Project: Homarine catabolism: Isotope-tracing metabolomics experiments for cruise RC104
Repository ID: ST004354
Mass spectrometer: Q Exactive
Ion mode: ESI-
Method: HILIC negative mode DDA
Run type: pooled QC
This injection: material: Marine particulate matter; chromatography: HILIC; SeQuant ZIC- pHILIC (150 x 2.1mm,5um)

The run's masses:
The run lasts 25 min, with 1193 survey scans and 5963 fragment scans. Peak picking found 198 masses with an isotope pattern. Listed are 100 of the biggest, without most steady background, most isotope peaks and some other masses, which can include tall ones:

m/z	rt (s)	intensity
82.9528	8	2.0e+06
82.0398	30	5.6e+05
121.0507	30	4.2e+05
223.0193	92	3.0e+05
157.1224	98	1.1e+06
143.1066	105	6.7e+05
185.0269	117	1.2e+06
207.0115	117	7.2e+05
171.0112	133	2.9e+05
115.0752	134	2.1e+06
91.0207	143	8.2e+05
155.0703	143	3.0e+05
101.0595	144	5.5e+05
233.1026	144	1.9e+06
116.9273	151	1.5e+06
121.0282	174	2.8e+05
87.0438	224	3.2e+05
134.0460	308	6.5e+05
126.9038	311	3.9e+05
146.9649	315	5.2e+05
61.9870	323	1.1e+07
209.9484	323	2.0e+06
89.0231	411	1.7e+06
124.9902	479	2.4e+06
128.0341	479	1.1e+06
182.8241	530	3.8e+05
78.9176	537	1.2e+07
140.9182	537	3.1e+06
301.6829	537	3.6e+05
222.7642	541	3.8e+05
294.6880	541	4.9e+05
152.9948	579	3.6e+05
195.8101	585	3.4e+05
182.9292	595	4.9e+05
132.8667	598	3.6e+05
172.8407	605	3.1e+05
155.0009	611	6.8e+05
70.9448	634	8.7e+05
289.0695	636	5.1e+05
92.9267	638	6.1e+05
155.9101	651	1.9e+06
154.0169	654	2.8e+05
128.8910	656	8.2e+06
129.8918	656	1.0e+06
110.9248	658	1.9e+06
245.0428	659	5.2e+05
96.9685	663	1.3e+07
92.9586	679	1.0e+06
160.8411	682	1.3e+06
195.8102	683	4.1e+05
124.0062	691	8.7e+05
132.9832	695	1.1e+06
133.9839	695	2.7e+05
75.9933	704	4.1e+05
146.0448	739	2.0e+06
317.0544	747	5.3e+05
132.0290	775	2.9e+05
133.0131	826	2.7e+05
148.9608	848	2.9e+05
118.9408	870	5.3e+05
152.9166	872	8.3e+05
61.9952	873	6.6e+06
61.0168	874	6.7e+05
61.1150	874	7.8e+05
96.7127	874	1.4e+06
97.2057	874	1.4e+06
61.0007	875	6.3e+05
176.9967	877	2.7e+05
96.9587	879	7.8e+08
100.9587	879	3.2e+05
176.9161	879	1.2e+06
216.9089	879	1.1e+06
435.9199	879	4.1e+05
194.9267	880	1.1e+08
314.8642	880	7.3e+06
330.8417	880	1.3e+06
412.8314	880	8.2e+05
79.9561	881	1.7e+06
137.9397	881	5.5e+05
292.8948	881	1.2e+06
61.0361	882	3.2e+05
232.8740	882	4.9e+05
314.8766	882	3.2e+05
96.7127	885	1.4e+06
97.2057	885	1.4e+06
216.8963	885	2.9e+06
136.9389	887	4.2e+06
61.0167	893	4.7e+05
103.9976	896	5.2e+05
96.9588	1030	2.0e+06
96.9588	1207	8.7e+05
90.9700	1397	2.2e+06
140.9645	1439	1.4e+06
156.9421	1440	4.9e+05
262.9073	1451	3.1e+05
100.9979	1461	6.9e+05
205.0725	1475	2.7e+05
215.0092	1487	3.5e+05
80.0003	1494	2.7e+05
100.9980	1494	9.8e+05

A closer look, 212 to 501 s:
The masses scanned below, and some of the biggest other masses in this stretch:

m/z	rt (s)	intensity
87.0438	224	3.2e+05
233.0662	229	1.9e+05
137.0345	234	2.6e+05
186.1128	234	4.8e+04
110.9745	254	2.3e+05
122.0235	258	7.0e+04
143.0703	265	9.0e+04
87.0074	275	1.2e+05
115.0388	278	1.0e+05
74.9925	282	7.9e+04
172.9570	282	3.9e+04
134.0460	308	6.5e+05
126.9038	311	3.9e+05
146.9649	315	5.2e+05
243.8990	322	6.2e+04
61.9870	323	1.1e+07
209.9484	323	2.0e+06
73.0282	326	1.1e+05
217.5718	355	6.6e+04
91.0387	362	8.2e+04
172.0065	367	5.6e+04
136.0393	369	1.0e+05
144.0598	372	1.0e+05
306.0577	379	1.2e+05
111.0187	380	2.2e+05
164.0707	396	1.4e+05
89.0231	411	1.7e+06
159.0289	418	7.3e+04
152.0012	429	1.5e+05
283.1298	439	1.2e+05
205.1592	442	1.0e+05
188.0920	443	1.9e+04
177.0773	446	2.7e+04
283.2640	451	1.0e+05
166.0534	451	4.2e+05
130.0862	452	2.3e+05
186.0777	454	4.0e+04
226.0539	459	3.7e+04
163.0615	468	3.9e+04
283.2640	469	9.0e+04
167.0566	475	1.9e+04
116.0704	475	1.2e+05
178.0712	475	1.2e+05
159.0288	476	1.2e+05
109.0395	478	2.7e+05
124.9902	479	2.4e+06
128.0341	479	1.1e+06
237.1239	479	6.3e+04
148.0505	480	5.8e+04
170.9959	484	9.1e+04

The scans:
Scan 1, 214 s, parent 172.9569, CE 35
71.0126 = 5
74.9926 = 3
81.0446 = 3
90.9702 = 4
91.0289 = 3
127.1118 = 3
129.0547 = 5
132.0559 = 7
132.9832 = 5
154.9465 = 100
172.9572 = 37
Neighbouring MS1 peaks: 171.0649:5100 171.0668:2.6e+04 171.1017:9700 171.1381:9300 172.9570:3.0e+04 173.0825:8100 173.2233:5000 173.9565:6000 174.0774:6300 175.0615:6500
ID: Formula candidates: C7H3Cl2O- 0.12. Neutral losses: H2O to 154.9465.

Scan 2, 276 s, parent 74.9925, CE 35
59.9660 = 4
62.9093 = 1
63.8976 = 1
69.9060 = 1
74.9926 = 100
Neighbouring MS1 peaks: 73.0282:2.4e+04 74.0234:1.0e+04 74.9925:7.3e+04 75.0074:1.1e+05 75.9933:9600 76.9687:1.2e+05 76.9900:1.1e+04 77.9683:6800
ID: Likely inorganic or metal-containing ion. Estimated probability 0.65. The spectrum may be mixed.

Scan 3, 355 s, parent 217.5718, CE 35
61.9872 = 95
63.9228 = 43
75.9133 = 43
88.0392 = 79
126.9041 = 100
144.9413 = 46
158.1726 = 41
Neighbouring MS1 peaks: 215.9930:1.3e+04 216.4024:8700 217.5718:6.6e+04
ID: Likely inorganic or metal-containing ion. Estimated probability 0.65.

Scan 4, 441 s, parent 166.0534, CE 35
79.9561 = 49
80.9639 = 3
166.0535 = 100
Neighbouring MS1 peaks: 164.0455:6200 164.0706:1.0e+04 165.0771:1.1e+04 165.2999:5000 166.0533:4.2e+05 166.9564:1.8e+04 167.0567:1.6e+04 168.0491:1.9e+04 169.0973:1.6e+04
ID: Likely inorganic or metal-containing ion. This scan alone may not settle the call. Estimated probability 0.78.

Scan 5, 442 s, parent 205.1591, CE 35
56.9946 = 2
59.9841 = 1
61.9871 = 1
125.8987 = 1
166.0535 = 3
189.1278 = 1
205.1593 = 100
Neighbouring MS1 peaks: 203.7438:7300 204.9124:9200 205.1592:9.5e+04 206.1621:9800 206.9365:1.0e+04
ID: Best ion formula, uncertain: C14H21O-. This scan alone may not settle the call.

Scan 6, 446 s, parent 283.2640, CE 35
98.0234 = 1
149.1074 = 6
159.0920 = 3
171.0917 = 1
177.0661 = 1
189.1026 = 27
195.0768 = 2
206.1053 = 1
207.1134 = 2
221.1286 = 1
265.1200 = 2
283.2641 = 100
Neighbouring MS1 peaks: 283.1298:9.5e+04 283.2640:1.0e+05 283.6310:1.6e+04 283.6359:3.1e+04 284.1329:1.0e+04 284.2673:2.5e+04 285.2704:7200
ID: The ion is C18H35O2-. The spectrum may be mixed.

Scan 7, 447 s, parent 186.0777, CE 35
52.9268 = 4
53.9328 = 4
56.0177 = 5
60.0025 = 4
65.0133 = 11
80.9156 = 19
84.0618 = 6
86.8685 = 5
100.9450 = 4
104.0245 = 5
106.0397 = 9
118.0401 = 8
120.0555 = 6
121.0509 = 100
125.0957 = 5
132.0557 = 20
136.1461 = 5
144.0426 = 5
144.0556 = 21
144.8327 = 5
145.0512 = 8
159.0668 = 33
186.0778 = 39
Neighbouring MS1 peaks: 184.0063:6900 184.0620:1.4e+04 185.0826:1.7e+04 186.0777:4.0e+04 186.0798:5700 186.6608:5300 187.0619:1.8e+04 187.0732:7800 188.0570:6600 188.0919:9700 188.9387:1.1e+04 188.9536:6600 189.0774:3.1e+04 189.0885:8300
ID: The ion is C9H8N5-. This scan alone may not settle the call.

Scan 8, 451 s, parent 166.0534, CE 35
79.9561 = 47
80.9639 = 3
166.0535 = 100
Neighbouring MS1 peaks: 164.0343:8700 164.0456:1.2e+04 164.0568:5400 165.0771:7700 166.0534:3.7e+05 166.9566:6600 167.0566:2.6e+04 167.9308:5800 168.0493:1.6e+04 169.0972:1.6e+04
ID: Likely inorganic or metal-containing ion. This scan alone may not settle the call. Estimated probability 0.78.

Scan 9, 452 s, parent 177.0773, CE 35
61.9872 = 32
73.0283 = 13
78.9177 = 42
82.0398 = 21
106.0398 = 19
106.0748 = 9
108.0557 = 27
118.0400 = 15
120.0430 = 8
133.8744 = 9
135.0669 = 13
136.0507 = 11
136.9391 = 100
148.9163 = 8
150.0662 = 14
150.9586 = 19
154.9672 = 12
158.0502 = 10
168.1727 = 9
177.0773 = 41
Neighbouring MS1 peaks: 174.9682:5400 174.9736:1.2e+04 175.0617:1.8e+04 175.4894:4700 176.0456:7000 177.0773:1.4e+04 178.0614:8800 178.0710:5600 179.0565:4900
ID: Neutral losses: HCN to 150.0662, C2H2O to 135.0669. By mass alone: 135.0669 C5H11O4-.

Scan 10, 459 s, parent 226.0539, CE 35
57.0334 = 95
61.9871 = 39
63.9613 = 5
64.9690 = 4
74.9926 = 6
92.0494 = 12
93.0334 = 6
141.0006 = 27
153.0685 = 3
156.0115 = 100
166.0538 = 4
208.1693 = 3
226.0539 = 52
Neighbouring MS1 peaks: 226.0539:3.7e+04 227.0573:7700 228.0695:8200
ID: Best ion formula, uncertain: C10H12NO3S-.

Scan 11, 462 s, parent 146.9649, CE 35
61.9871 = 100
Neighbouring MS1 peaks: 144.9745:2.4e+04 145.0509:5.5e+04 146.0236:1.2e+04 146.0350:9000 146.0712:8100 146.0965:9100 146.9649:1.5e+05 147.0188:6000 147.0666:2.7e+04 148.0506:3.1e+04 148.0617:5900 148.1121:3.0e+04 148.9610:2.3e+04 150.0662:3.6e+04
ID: Likely inorganic or metal-containing ion. This scan alone may not settle the call. Estimated probability 0.78.

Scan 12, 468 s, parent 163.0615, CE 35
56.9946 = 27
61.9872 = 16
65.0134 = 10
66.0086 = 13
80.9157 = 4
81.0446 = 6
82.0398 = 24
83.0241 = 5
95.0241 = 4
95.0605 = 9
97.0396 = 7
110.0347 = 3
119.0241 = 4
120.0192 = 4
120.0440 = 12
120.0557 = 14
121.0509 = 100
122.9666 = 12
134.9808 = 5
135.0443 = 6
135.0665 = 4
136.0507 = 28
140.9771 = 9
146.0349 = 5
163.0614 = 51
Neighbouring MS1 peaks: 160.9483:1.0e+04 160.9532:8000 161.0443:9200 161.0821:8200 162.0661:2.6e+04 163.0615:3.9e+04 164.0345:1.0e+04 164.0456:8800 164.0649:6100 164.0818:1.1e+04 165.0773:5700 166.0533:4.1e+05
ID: Neutral losses: HCN to 136.0507, C2H2O to 121.0509, HNCO to 120.0557. By mass alone: 121.0509 C4H9O4-.

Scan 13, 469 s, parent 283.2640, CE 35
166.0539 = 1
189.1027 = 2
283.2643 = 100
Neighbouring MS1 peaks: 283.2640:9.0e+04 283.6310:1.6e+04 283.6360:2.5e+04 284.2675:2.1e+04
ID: The ion is C18H35O2-. This scan alone may not settle the call.

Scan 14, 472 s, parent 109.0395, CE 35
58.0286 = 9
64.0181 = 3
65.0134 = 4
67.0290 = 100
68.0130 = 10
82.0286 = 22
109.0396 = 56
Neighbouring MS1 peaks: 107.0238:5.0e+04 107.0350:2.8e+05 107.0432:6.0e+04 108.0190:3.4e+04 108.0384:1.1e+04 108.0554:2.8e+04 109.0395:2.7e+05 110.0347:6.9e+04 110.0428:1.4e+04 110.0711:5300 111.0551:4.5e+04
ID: Neutral losses: HCN to 82.0286, C2H2O to 67.0290.

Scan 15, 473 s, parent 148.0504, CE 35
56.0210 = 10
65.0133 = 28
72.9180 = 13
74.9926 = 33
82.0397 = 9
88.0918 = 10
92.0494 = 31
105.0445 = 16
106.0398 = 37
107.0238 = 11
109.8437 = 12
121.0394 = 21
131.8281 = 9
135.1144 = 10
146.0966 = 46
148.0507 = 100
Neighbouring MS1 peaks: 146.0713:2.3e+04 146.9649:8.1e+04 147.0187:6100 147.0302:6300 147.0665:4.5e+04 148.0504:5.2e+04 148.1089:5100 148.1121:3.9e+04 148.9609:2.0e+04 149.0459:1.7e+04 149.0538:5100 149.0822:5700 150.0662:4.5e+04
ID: Neutral losses: HCN to 121.0394, C2H2O to 106.0398, HNCO to 105.0445.

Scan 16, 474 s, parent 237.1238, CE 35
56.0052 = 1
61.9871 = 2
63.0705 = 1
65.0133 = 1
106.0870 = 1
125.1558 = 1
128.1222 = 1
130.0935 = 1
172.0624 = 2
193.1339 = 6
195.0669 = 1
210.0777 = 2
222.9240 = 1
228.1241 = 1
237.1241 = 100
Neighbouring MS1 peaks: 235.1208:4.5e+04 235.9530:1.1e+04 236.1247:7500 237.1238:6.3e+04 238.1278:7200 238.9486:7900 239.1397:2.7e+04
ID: Best ion formula, uncertain: C12H17N2O3-. This scan alone may not settle the call.

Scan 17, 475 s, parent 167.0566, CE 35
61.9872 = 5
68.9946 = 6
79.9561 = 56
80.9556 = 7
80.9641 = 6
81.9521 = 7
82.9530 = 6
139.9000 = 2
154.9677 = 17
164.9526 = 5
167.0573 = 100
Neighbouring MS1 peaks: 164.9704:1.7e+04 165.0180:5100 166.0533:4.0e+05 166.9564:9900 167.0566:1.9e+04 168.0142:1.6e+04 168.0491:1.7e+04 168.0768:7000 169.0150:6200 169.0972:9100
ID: Likely inorganic or metal-containing ion. Estimated probability 0.80.

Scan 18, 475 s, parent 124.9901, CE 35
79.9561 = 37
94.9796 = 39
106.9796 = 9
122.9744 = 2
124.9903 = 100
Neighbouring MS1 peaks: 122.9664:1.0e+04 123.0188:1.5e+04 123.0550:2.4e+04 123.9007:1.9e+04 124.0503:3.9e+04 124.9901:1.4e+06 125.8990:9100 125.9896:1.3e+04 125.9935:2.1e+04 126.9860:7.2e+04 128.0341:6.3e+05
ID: Likely inorganic or metal-containing ion. Estimated probability 0.80.

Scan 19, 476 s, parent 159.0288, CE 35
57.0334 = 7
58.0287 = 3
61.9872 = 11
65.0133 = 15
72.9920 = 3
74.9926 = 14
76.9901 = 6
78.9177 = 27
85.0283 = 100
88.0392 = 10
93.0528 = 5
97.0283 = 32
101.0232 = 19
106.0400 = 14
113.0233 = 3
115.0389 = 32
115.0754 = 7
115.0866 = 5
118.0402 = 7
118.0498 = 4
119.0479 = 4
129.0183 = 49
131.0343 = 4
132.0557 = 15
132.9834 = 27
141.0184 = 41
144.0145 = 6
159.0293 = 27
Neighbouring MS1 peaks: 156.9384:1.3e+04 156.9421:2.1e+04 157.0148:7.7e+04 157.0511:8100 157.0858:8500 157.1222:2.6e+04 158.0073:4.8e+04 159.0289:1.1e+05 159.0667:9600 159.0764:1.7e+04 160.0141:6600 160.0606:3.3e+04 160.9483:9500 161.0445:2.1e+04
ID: Neutral losses: H2O to 141.0184, CH2O to 129.0183, CO2 to 115.0389, C2H2O3 to 85.0283.

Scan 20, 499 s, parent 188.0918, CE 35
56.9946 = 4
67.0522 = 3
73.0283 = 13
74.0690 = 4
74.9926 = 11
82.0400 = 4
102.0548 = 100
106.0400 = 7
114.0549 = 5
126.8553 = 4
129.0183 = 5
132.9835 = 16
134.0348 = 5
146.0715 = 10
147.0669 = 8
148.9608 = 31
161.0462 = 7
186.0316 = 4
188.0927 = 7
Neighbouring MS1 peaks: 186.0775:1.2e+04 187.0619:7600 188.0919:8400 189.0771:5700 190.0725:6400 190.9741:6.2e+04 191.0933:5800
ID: Likely formula C8H15NO4 ([M-H]-, ion C8H14NO4-).

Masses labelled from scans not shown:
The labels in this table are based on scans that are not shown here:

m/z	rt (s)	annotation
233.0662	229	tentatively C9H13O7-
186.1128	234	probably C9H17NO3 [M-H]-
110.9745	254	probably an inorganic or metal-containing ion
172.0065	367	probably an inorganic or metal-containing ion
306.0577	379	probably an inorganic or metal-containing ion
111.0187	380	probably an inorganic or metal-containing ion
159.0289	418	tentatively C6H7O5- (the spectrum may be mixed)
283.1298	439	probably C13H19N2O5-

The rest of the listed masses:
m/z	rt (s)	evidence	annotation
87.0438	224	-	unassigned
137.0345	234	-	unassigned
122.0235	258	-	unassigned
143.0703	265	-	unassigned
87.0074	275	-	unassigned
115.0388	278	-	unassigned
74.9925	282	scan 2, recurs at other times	probably an inorganic or metal-containing ion (perhaps background, or a peak's tail)
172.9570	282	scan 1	unassigned
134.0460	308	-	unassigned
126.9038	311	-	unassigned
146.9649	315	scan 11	probably an inorganic or metal-containing ion
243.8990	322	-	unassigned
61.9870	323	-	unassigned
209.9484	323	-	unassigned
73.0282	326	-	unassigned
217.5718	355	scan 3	probably an inorganic or metal-containing ion
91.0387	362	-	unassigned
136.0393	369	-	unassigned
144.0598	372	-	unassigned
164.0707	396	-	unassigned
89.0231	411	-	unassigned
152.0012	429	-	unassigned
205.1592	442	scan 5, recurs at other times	tentatively C14H21O- (perhaps background, or a peak's tail)
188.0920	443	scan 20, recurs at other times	probably C8H15NO4 [M-H]- (perhaps background, or a peak's tail)
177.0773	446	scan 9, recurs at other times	unassigned (perhaps background, or a peak's tail)
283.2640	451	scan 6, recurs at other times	probably C18H35O2- (the spectrum may be mixed) (perhaps background, or a peak's tail)
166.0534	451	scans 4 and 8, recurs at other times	probably an inorganic or metal-containing ion (perhaps background, or a peak's tail)
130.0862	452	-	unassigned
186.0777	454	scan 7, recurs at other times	probably C9H8N5- (perhaps background, or a peak's tail)
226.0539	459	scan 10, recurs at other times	tentatively C10H12NO3S- (perhaps background, or a peak's tail)
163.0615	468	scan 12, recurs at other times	unassigned (perhaps background, or a peak's tail)
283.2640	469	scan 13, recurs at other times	probably C18H35O2- (perhaps background, or a peak's tail)
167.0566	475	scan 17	probably an inorganic or metal-containing ion
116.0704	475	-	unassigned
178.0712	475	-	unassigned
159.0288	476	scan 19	unassigned
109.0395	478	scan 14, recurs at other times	unassigned (perhaps background, or a peak's tail)
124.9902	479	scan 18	probably an inorganic or metal-containing ion
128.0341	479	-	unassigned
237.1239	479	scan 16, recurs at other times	tentatively C12H17N2O3- (perhaps background, or a peak's tail)
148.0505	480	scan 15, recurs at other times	unassigned (perhaps background, or a peak's tail)
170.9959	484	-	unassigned